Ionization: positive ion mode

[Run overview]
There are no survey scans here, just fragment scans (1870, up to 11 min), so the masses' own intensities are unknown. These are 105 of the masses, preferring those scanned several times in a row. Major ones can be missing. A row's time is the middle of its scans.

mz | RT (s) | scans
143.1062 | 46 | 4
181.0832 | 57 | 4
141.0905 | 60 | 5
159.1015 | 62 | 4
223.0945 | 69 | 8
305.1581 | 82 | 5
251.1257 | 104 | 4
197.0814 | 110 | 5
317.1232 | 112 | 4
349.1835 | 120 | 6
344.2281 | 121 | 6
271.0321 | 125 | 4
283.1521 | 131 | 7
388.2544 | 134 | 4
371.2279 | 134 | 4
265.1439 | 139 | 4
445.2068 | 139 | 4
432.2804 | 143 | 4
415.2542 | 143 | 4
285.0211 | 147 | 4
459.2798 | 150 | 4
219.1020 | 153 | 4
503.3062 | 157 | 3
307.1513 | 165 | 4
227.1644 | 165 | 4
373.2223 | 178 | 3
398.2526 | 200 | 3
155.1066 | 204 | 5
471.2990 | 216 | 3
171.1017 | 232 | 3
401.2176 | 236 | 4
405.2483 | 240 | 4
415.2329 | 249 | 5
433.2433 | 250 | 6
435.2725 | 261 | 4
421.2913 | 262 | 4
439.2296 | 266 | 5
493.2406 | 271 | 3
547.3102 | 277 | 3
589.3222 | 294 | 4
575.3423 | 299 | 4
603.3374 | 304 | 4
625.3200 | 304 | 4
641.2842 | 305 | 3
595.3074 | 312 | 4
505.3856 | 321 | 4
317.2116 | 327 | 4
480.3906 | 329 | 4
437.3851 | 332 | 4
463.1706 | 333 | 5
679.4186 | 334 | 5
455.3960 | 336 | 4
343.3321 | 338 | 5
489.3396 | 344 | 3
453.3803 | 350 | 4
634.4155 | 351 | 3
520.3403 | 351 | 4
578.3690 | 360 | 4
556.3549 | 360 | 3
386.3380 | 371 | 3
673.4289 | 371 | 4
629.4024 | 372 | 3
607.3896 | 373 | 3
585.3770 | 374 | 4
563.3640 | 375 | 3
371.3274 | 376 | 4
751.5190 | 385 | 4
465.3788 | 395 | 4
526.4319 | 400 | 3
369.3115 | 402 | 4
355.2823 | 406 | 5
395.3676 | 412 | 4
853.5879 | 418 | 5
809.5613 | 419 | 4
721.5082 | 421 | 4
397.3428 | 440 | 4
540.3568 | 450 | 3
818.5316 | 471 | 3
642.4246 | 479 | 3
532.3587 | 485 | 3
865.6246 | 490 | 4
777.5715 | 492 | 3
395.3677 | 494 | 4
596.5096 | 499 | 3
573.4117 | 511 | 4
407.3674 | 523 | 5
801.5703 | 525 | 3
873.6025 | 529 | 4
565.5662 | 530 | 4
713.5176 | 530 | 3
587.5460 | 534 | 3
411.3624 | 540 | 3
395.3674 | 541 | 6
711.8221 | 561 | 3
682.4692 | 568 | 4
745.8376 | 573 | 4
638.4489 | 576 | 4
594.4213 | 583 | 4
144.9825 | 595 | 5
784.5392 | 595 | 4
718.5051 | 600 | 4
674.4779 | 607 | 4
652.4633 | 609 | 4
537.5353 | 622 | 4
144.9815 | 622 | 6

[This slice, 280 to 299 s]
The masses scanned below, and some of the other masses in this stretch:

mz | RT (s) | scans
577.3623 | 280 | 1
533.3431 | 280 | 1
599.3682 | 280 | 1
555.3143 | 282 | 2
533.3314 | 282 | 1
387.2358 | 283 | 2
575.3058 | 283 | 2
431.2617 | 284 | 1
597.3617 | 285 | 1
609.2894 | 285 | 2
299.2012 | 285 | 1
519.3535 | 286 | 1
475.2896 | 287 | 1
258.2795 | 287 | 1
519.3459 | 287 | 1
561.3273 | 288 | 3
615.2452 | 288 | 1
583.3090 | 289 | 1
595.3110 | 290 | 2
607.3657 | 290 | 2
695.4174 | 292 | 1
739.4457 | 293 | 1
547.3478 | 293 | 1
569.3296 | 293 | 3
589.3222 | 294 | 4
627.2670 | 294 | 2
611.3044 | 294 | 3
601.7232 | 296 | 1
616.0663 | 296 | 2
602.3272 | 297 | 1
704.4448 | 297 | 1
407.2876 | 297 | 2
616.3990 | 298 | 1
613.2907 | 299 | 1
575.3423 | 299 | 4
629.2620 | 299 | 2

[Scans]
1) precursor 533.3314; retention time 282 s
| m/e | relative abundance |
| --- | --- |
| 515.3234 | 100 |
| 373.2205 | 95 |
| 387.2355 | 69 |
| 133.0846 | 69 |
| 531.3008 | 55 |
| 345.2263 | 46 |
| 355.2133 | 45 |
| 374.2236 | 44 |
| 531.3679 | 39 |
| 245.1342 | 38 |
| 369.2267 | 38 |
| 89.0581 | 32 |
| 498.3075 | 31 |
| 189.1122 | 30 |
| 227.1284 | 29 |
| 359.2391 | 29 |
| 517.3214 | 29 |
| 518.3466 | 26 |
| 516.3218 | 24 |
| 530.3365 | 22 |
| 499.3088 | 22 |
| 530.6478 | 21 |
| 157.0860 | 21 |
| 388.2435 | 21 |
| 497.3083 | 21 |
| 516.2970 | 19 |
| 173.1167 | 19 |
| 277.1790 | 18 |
Ion formula probably C27H49O10+. The call may need more than this one scan.

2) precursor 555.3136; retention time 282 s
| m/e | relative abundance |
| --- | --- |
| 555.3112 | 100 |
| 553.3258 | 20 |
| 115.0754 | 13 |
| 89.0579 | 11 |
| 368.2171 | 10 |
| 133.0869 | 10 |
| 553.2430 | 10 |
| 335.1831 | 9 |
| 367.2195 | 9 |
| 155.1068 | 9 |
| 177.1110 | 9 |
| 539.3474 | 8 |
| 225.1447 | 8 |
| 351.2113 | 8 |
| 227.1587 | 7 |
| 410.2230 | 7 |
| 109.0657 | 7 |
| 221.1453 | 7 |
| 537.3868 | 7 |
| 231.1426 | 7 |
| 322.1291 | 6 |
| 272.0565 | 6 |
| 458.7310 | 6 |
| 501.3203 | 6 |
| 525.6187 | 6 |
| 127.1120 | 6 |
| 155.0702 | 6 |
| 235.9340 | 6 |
Ion formula probably C27H48NaO10+. This ion alone may not settle the call.

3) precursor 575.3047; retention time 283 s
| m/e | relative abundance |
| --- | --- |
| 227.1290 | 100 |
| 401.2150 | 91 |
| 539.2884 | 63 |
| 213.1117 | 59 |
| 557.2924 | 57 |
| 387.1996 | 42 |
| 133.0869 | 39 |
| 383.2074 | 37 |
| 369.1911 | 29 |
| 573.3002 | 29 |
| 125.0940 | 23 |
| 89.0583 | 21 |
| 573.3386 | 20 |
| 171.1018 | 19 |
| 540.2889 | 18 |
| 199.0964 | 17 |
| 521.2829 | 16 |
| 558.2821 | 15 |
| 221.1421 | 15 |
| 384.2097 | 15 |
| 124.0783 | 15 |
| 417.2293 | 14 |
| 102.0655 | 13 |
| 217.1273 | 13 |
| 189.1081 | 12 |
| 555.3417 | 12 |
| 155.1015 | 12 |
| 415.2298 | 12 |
Ion formula probably C28H47O12+.

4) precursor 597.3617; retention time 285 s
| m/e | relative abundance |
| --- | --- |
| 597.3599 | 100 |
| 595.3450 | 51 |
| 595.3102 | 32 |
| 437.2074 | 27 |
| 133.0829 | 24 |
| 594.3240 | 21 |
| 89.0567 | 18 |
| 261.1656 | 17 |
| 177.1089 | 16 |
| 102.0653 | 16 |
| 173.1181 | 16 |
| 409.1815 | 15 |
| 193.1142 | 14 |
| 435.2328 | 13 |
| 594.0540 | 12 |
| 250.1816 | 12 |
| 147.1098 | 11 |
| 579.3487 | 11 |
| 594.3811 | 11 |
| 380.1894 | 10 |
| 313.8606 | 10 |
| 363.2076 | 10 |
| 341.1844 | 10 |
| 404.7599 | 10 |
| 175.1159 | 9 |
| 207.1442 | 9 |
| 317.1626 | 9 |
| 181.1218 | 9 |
Precursor loses H2O to 579.3487. Fragments with one fitting formula: 102.0653 C3H8N3O+.

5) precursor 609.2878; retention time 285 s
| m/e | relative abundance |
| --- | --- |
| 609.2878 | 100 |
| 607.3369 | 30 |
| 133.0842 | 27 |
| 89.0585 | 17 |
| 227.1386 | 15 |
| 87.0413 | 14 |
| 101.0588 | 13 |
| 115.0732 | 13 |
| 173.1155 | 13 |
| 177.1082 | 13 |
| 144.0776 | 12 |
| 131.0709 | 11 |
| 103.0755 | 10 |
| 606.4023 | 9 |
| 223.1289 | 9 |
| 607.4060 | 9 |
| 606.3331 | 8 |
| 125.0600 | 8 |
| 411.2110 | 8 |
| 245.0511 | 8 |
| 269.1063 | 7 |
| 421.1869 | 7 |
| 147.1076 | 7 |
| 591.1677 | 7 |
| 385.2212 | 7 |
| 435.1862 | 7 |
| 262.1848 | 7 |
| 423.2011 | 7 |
Fragments with one fitting formula: 125.0600 C7H9O2+, 103.0755 C5H11O2+.

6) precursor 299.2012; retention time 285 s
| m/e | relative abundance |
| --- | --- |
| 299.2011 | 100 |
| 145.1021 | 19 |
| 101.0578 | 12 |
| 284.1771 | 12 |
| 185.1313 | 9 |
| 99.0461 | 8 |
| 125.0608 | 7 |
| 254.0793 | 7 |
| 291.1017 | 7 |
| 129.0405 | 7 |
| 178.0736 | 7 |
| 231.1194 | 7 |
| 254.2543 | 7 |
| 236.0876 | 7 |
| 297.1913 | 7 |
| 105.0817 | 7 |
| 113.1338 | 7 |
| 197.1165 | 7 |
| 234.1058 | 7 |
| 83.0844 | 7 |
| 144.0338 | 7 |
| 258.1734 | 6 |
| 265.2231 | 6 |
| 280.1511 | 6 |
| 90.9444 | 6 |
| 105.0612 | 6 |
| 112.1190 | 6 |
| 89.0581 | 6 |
Ion formula probably C20H27O2+. This scan alone may not settle the call.

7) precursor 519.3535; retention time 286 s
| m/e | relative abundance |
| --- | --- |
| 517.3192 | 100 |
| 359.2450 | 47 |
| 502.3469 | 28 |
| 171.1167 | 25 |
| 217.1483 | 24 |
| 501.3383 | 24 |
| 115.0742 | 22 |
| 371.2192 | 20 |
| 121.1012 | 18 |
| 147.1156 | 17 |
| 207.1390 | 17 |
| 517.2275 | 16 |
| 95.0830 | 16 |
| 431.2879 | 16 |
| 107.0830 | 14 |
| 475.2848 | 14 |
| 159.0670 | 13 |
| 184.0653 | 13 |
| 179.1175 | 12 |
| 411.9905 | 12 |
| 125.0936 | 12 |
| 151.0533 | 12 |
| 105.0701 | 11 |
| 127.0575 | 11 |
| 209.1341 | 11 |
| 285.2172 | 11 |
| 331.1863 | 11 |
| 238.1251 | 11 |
Ion formula probably C27H51O9+. This scan alone may not settle the call.

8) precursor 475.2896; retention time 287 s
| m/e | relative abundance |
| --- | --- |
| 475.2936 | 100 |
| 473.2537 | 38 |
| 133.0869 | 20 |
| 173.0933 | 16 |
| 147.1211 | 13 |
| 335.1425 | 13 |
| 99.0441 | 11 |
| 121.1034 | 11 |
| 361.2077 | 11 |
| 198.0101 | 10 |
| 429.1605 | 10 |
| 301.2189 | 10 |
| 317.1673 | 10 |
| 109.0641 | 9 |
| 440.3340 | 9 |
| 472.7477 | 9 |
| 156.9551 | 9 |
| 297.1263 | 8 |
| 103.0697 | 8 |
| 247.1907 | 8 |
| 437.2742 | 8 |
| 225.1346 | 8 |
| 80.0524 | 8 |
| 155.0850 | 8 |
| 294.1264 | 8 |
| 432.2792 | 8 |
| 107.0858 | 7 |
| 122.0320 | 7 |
Fragments with one fitting formula: 155.0850 C12H11+, 107.0858 C8H11+, 99.0441 C5H7O2+.

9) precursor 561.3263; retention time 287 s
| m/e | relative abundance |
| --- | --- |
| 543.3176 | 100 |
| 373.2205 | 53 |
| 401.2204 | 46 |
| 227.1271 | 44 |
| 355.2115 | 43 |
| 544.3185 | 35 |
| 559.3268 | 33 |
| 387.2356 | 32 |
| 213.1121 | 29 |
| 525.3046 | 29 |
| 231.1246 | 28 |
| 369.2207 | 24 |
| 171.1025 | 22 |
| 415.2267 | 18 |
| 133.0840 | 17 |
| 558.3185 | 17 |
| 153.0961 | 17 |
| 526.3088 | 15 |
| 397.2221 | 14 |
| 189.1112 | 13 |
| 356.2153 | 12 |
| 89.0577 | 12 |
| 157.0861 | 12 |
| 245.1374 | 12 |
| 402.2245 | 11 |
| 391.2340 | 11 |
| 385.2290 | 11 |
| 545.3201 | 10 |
Ion formula probably C28H49O11+.
Peak assignments: m/z 157.0861 C8H13O3+ | m/z 189.1112 C9H17O4+ | m/z 213.1121 C11H17O4+ | m/z 227.1271 C12H19O4+ | m/z 245.1374 C12H21O5+ | m/z 355.2115 C19H31O6+ | m/z 373.2205 C19H33O7+ | m/z 387.2356 C20H35O7+ | m/z 397.2221 C21H33O7+ | m/z 525.3046 C28H45O9+ (2 H2O lost) | m/z 543.3176 C28H47O10+ (H2O lost)

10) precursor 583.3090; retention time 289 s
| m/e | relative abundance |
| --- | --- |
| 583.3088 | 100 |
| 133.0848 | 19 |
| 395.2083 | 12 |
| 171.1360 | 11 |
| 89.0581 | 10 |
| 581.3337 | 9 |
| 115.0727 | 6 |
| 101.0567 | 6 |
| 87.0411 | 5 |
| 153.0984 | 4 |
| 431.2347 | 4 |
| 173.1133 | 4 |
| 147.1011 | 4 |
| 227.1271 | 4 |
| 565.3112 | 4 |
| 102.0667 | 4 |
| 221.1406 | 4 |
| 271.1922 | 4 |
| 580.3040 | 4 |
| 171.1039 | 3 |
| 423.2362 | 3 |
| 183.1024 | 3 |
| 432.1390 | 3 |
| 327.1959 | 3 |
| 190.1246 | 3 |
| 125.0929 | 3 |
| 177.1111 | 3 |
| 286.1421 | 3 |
Ion formula C28H48NaO11+; adduct and structure open. This ion alone may not settle the call.

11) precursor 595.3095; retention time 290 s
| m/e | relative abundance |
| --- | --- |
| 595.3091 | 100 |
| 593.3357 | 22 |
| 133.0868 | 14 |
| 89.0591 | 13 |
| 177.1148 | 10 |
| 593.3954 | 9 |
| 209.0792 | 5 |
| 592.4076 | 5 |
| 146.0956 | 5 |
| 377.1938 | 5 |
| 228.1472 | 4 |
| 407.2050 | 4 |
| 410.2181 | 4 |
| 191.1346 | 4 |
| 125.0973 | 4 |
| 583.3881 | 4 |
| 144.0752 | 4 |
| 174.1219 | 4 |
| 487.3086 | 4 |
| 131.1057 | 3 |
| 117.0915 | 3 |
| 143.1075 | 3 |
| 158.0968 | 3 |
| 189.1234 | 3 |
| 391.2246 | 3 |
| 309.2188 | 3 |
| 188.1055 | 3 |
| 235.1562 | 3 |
Ion formula probably C29H48NaO11+. This ion alone may not settle the call.

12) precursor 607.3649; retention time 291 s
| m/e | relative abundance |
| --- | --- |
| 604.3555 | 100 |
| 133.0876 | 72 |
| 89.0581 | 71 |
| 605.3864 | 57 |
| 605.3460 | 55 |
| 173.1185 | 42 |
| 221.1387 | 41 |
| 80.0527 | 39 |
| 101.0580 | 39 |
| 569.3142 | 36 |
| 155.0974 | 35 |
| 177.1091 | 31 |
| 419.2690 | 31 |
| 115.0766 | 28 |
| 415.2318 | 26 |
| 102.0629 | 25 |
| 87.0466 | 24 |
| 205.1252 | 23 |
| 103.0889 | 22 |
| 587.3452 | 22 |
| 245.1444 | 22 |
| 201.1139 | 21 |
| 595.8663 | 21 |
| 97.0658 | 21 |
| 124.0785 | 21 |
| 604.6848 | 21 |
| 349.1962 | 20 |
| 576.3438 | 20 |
Ion formula probably C28H56NaO12+. This ion alone may not settle the call. Some main peaks are unassigned, so the spectrum may be mixed.

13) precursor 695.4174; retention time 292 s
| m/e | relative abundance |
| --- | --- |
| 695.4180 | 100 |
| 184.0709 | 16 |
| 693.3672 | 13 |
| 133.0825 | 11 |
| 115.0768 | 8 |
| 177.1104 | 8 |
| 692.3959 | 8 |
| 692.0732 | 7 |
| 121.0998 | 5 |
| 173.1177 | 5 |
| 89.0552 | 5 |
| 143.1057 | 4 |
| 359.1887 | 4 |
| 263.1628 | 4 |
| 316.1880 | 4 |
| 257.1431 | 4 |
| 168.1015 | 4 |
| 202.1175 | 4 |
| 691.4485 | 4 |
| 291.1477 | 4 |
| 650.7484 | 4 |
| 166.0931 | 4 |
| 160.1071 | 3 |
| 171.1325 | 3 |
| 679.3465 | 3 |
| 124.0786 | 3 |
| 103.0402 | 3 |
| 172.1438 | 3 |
Fragments with one fitting formula: 173.1177 C9H17O3+, 172.1438 C8H18N3O+, 160.1071 C6H14N3O2+.

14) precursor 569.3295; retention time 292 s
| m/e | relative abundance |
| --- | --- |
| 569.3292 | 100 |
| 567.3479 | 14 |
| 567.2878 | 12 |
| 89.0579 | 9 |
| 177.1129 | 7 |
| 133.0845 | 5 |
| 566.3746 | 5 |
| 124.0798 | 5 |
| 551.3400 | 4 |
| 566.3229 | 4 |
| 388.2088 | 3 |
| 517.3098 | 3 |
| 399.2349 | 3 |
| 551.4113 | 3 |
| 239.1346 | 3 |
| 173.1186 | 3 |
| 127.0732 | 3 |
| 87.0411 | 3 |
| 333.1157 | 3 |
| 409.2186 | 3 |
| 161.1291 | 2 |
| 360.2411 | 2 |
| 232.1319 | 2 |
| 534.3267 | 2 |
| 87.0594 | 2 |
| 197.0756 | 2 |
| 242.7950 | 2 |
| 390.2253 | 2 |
Ion formula probably C30H49O10+. This scan alone may not settle the call.

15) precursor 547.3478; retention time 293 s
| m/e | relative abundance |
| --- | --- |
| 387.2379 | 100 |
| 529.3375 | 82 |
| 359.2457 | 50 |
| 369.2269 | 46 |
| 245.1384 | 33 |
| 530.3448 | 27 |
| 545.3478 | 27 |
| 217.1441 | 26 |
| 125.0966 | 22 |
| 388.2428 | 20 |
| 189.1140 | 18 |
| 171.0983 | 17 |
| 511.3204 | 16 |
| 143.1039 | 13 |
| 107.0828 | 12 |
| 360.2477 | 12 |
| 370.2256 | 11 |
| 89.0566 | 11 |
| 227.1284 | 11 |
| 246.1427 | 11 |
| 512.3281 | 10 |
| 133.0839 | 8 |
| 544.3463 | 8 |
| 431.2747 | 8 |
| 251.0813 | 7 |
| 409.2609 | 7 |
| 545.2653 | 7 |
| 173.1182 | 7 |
Ion formula probably C28H51O10+.
Peak assignments: m/z 125.0966 C8H13O+ | m/z 217.1441 C11H21O4+ | m/z 227.1284 C12H19O4+ | m/z 245.1384 C12H21O5+ | m/z 369.2269 C20H33O6+ | m/z 387.2379 C20H35O7+ | m/z 529.3375 C28H49O9+ (H2O lost) | m/z 530.3448 C28H50O9+•

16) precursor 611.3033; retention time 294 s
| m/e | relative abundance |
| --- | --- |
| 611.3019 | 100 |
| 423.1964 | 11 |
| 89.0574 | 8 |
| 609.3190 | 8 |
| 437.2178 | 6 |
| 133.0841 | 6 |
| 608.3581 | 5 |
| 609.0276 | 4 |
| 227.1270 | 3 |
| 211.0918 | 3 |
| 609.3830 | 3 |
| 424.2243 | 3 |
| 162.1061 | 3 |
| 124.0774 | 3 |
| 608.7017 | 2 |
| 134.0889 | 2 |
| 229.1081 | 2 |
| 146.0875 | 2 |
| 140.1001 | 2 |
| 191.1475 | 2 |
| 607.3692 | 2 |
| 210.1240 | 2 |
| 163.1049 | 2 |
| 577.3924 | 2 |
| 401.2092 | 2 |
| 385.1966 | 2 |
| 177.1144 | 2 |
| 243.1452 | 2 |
Ion formula C29H48NaO12+; adduct and structure open. This scan alone may not settle the call.

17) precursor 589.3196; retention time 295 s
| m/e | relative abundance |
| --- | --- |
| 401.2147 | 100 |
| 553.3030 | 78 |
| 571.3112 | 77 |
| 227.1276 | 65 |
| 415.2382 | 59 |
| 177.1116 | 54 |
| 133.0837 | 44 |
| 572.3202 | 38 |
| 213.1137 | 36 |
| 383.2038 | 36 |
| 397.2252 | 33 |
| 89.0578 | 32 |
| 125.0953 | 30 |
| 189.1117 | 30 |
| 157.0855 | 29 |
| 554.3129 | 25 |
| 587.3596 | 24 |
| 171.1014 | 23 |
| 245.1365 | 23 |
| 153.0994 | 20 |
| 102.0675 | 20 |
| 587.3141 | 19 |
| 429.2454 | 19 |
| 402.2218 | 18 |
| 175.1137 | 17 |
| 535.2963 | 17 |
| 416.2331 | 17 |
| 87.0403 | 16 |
Ion formula C29H49O12+; adduct and structure open. This scan alone may not settle the call.

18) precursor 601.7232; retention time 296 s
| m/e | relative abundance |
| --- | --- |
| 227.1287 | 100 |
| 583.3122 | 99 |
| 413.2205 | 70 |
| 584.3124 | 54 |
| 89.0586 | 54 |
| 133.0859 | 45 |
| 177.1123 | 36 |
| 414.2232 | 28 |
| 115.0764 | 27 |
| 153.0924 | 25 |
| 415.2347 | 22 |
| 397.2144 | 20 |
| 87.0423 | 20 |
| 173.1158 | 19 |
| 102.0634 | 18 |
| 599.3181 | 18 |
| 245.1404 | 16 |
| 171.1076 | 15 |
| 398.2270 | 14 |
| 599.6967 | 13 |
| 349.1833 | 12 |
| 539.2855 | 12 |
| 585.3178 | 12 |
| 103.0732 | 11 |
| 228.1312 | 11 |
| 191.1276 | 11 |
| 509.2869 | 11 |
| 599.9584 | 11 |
Fragments with one fitting formula: 133.0859 C6H13O3+.

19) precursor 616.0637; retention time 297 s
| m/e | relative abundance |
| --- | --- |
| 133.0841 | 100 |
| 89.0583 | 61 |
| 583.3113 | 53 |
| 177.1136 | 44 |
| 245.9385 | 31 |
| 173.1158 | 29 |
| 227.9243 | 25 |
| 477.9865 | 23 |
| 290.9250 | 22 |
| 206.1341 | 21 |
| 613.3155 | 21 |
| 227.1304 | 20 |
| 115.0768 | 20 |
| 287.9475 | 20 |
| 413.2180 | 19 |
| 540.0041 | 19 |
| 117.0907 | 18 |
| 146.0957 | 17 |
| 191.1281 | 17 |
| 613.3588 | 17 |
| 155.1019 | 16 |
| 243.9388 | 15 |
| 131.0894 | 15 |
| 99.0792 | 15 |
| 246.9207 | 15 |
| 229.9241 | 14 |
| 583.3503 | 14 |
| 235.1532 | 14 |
Fragments with one fitting formula: 146.0957 C10H12N+, 117.0907 C6H13O2+.

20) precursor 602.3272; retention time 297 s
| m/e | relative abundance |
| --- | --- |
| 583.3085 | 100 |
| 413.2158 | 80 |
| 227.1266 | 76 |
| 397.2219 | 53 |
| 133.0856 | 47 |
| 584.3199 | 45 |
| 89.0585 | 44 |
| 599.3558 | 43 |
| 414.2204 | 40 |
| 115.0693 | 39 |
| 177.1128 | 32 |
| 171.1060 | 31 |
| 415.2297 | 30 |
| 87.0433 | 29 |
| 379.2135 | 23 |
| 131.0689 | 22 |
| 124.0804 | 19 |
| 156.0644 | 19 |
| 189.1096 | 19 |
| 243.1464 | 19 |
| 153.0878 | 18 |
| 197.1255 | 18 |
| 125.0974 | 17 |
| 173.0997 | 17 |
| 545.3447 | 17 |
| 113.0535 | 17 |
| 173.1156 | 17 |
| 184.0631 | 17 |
Ion formula probably C30H49O12+. The selected precursor is its M+1 isotope peak.

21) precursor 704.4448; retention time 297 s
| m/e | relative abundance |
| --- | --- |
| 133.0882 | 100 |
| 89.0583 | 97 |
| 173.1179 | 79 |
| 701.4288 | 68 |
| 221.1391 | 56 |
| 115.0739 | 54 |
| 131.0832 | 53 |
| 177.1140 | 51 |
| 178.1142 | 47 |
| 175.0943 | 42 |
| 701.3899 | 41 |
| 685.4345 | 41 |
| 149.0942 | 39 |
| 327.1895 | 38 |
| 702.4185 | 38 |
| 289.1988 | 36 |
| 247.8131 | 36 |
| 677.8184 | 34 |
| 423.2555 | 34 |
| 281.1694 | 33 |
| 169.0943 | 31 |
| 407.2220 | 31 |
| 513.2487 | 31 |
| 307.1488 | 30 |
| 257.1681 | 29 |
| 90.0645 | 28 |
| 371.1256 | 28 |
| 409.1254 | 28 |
Ion formula probably C32H66NO15+. The call may need more than this one scan.

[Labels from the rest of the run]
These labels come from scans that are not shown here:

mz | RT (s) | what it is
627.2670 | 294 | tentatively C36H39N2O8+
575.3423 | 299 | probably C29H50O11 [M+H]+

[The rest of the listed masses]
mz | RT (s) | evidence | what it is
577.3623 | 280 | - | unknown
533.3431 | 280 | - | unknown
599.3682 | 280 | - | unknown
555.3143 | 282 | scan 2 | tentatively C27H48NaO10+
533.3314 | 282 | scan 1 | tentatively C27H49O10+
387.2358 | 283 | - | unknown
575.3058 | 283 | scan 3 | tentatively C28H47O12+
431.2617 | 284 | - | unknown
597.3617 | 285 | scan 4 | unknown
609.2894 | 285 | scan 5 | unknown
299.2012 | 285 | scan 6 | tentatively C20H27O2+
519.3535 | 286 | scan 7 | tentatively C27H51O9+
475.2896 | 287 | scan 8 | unknown
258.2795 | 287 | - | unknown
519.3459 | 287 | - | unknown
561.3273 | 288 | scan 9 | tentatively C28H49O11+
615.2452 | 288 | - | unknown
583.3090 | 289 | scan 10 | probably C28H48NaO11+
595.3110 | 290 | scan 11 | tentatively C29H48NaO11+
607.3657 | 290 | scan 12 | tentatively C28H56NaO12+ (the spectrum may be mixed)
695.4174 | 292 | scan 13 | unknown
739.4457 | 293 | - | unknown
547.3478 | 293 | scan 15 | tentatively C28H51O10+
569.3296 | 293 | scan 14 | tentatively C30H49O10+
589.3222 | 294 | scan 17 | probably C29H49O12+
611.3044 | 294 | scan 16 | probably C29H48NaO12+
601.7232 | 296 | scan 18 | unknown
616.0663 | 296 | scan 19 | unknown
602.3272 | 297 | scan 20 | perhaps an isotope peak of C30H49O12+
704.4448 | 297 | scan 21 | tentatively C32H66NO15+
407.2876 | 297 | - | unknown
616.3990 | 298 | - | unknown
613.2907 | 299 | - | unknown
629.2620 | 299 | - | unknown